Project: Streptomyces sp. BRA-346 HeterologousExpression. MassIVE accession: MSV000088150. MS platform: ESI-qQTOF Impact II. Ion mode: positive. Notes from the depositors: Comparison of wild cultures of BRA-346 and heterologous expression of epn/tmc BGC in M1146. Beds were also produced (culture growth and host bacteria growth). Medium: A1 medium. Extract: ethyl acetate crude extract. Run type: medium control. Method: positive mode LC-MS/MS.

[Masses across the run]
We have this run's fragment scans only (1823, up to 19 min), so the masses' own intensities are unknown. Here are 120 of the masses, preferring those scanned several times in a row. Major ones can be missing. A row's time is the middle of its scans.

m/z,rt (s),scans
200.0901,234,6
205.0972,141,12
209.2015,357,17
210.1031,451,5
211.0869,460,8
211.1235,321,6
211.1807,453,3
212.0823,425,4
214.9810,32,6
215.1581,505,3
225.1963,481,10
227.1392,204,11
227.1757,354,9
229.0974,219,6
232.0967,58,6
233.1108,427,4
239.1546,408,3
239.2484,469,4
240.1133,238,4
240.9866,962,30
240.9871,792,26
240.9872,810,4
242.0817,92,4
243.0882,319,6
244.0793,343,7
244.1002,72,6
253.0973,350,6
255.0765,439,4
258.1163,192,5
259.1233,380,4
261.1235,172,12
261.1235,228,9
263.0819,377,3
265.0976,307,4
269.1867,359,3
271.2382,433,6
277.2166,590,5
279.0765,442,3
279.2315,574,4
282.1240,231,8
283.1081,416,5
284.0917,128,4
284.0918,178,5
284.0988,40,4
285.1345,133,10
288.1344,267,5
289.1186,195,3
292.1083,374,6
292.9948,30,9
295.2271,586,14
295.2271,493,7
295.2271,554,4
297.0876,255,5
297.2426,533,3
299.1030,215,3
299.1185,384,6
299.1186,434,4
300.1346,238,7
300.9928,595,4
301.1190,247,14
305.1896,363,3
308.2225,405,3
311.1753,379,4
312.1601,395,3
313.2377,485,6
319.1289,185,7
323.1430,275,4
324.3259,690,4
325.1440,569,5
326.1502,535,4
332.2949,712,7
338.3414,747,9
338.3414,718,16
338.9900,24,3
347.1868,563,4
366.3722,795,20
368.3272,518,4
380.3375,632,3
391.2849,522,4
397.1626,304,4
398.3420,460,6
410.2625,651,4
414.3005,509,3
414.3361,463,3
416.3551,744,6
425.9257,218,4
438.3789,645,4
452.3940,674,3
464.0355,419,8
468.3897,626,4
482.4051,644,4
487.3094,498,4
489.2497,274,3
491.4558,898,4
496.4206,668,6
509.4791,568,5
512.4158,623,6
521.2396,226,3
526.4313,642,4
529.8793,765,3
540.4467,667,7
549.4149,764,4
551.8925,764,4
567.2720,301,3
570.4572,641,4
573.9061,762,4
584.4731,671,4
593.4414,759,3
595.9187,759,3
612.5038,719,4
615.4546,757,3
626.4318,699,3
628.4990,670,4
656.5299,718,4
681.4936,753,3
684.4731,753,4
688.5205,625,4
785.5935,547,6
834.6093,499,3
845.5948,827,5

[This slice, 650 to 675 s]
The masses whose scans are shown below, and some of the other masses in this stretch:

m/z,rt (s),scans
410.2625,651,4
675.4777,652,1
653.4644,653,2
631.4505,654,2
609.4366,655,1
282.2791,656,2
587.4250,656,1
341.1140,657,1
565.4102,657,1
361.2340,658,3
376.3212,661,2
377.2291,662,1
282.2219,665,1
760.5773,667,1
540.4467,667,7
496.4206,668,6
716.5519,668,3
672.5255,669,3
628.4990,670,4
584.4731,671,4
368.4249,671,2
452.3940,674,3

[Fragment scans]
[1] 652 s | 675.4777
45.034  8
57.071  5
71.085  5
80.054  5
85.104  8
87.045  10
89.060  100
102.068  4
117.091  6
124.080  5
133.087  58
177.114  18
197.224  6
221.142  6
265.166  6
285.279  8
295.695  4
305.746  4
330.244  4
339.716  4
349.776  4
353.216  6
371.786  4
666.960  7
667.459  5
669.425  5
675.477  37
By mass alone: 133.087 C6H13O3+, 117.091 C6H13O2+, 89.060 C4H9O2+, 87.045 C4H7O2+, 71.085 C5H11+. No formula scored well. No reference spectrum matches.

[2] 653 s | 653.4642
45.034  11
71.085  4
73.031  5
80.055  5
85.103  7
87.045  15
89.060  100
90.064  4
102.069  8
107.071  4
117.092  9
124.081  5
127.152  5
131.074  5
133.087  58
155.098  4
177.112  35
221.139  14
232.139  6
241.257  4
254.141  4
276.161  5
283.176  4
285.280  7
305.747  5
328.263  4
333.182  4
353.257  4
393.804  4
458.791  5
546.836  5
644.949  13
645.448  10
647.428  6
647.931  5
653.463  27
By mass alone: 133.087 C6H13O3+, 117.092 C6H13O2+, 89.060 C4H9O2+, 87.045 C4H7O2+, 45.034 C2H5O+. No formula scored well. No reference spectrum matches.

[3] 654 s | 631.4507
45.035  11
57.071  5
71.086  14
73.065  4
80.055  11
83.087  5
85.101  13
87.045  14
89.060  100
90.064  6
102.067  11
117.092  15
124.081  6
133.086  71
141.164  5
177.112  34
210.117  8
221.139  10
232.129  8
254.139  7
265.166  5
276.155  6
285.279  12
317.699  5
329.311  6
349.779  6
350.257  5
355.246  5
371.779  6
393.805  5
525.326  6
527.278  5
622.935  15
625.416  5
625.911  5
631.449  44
By mass alone: 133.086 C6H13O3+, 117.092 C6H13O2+, 89.060 C4H9O2+, 87.045 C4H7O2+, 85.101 C6H13+, 71.086 C5H11+. No formula scored well. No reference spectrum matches.

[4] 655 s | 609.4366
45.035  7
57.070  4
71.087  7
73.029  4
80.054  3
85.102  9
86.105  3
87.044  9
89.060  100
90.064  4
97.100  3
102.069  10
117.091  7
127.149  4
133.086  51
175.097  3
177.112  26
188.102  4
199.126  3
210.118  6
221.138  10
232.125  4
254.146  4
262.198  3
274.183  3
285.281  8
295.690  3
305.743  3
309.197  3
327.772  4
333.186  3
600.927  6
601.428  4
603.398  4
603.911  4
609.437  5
By mass alone: 133.086 C6H13O3+, 89.060 C4H9O2+, 87.044 C4H7O2+. No formula scored well. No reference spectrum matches.

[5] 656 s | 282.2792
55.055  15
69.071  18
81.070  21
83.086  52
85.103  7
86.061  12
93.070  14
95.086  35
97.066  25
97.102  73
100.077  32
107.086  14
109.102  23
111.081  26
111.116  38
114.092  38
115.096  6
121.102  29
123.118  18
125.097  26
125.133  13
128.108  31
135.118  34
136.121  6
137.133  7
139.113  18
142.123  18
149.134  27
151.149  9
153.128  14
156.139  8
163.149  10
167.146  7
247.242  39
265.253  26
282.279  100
A weak lead: FA 18:1 amide, C18H35NO, [M+H]+.
Peaks: 282.279 = C18H36NO+ (precursor); 265.253 = C18H33O+ (loss of NH3); 247.242 = C18H31+ (loss of H2O + NH3); 156.139 = C9H18NO+; 153.128 = C10H17O+; 151.149 = C11H19+; 149.134 = C11H17+; 142.123 = C8H16NO+; 139.113 = C9H15O+; 137.133 = C10H17+; 135.118 = C10H15+; 128.108 = C7H14NO+; 125.133 = C9H17+; 125.097 = C8H13O+; 121.102 = C9H13+; 114.092 = C6H12NO+; 111.116 = C8H15+; 111.081 = C7H11O+; 109.102 = C8H13+; 107.086 = C8H11+; 100.077 = C5H10NO+; 97.102 = C7H13+; 97.066 = C6H9O+; 95.086 = C7H11+; 93.070 = C7H9+; 86.061 = C4H8NO+; 83.086 = C6H11+; 81.070 = C6H9+; 69.071 = C5H9+; 55.055 = C4H7+

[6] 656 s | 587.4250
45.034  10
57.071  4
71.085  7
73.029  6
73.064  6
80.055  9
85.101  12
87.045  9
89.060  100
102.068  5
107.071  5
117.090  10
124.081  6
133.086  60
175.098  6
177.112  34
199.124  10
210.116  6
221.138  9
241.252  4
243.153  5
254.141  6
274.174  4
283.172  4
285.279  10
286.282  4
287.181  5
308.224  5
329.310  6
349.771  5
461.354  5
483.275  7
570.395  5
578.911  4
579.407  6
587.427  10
By mass alone: 133.086 C6H13O3+, 89.060 C4H9O2+, 85.101 C6H13+, 73.029 C3H5O2+, 71.085 C5H11+, 45.034 C2H5O+. No formula scored well. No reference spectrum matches.

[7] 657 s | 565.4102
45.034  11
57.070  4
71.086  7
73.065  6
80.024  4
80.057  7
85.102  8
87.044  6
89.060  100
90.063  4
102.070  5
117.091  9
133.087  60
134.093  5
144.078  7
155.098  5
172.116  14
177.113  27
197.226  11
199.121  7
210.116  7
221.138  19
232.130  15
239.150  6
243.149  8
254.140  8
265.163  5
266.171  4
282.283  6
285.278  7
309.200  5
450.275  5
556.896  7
Best ion formula, uncertain: C33H57O7+.
Peaks: 239.150 = C10H23O6+; 117.091 = C6H13O2+; 87.044 = C4H7O2+; 85.102 = C6H13+; 73.065 = C4H9O+; 71.086 = C5H11+; 45.034 = C2H5O+

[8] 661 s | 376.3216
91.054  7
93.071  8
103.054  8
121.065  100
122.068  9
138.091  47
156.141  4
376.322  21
Likely N-[2-(4-hydroxyphenyl)ethyl]hexadecanamide, CCCCCCCCCCCCCCCC(=O)NCCc1ccc(O)cc1 or a close isomer (C24H41NO2, [M+H]+). Likely class: Phenols.
Ranked candidates for C24H41NO2 [M+H]+: N-[2-(4-hydroxyphenyl)ethyl]hexadecanamide, CCCCCCCCCCCCCCCC(=O)NCCc1ccc(O)cc1 (48%); something else (52%)
Peaks: 376.322 = C24H42NO2+ (precursor); 138.091 = C8H12NO+; 121.065 = C8H9O+; 103.054 = C8H7+; 93.071 = C7H9+

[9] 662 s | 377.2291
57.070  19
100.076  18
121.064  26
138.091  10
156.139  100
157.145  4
By mass alone: 156.139 C9H18NO+, 100.076 C5H10NO+, 57.070 C4H9+. No formula scored well. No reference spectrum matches.

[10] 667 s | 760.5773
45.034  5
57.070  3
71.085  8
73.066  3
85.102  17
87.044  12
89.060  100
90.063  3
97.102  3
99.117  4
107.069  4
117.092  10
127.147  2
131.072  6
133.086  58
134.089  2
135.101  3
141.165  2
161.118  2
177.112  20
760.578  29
[M+NH4]+ of C38H78O13; a weak lead is CCCCCCCCCCCCCCOCCOCCOCCOCCOCCOCCOCCOCCOCCOCCOCCOCCO or something close to it. Likely class: Organooxygen compounds.
Peaks: 760.578 = C38H82NO13+ (precursor); 133.086 = C6H13O3+; 131.072 = C6H11O3+; 117.092 = C6H13O2+; 89.060 = C4H9O2+; 87.044 = C4H7O2+; 85.102 = C6H13+; 71.085 = C5H11+; 45.034 = C2H5O+

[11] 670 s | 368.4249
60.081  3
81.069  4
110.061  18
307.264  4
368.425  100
Best ion formula, uncertain: C25H54N+. A better scan would help confirm this.

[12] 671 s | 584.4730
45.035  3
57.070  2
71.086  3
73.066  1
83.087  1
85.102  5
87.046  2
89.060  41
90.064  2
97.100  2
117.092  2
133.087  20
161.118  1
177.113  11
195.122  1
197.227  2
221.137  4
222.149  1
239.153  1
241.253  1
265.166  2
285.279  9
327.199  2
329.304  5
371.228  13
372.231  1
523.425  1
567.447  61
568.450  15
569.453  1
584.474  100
[M+NH4]+ of C30H62O9; a weak lead is CCCCCCCCCCCCCCOCCOCCOCCOCCOCCOCCOCCOCCO or something close to it. Likely class: Organooxygen compounds.
Peaks: 584.474 = C30H66NO9+ (precursor); 567.447 = C30H63O9+ (loss of NH3); 371.228 = C16H35O9+; 177.113 = C8H17O4+; 133.087 = C6H13O3+; 89.060 = C4H9O2+; 85.102 = C6H13+; 71.086 = C5H11+; 45.035 = C2H5O+

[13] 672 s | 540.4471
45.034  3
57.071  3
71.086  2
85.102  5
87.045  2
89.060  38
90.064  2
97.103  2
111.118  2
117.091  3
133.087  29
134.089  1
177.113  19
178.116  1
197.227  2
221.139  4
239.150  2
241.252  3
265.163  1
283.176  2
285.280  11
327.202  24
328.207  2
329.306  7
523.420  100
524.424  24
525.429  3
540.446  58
By mass alone: 133.087 C6H13O3+, 89.060 C4H9O2+, 85.102 C6H13+. No formula scored well. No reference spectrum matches.

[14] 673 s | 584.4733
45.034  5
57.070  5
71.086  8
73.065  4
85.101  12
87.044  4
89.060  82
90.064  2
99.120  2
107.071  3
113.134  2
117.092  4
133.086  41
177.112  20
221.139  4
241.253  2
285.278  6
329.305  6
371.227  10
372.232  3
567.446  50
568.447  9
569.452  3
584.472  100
By mass alone: 133.086 C6H13O3+, 89.060 C4H9O2+, 85.101 C6H13+, 71.086 C5H11+, 57.070 C4H9+, 45.034 C2H5O+. No formula scored well. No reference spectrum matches.

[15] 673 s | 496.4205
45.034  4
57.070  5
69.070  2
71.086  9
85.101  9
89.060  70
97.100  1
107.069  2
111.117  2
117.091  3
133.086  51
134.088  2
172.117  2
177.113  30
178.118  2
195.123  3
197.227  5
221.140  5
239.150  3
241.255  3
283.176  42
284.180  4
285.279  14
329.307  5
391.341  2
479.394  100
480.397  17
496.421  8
[M+NH4]+ of C26H54O7; a weak lead is 3,6,9,12,15,18-Hexaoxadotriacontan-1-ol, CCCCCCCCCCCCCCOCCOCCOCCOCCOCCOCCO or something close to it. Likely class: Organooxygen compounds.
Peaks: 496.421 = C26H58NO7+ (precursor); 479.394 = C26H55O7+ (loss of NH3); 283.176 = C12H27O7+; 197.227 = C14H29+; 85.101 = C6H13+; 71.086 = C5H11+; 57.070 = C4H9+; 45.034 = C2H5O+

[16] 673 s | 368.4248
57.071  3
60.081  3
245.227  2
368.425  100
Best ion formula, uncertain: C25H54N+. Likely class: Organonitrogen compounds.
Ranked candidates for C25H54N [M]+: docosyl(trimethyl)azanium, CCCCCCCCCCCCCCCCCCCCCC[N+](C)(C)C (24%); methyltrioctylammonium, CCCCCCCC[N+](C)(CCCCCCCC)CCCCCCCC (7%); something else (69%)
Peaks: 368.425 = C25H54N+ (precursor); 60.081 = C3H10N+; 57.071 = C4H9+

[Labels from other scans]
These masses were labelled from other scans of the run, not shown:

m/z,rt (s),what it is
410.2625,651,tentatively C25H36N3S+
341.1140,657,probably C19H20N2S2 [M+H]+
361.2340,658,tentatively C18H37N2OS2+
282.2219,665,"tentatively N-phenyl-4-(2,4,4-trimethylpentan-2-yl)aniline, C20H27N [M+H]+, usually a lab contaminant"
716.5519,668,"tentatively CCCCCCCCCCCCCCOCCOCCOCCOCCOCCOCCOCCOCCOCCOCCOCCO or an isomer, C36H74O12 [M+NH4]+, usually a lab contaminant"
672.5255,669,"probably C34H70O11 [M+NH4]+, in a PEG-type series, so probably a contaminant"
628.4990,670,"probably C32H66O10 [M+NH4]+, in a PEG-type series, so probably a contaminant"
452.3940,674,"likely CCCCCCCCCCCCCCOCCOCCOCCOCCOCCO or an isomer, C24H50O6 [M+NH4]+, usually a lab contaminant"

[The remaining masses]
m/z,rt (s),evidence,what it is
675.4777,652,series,"likely a PEG-type polymer or detergent, one of a series 44.026 Da apart in neutral mass"
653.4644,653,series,"likely a PEG-type polymer or detergent, one of a series 44.026 Da apart in neutral mass"
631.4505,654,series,"likely a PEG-type polymer or detergent, one of a series 44.026 Da apart in neutral mass"
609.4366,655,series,"likely a PEG-type polymer or detergent, one of a series 44.026 Da apart in neutral mass"
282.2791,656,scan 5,"tentatively FA 18:1 amide, C18H35NO [M+H]+, usually a lab contaminant"
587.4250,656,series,"likely a PEG-type polymer or detergent, one of a series 44.026 Da apart in neutral mass"
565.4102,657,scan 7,"tentatively C33H57O7+, in a PEG-type series, so probably a contaminant"
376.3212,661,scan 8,"likely N-[2-(4-hydroxyphenyl)ethyl]hexadecanamide or an isomer, C24H41NO2 [M+H]+"
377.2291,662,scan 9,unknown
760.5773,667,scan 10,"tentatively CCCCCCCCCCCCCCOCCOCCOCCOCCOCCOCCOCCOCCOCCOCCOCCOCCO or an isomer, C38H78O13 [M+NH4]+, usually a lab contaminant"
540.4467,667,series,"likely a PEG-type polymer or detergent, one of a series 44.026 Da apart in neutral mass"
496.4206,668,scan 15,"tentatively 3,6,9,12,15,18-Hexaoxadotriacontan-1-ol or an isomer, C26H54O7 [M+NH4]+, usually a lab contaminant"
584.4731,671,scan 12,"tentatively CCCCCCCCCCCCCCOCCOCCOCCOCCOCCOCCOCCOCCO or an isomer, C30H62O9 [M+NH4]+, usually a lab contaminant"
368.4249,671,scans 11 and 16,tentatively C25H54N+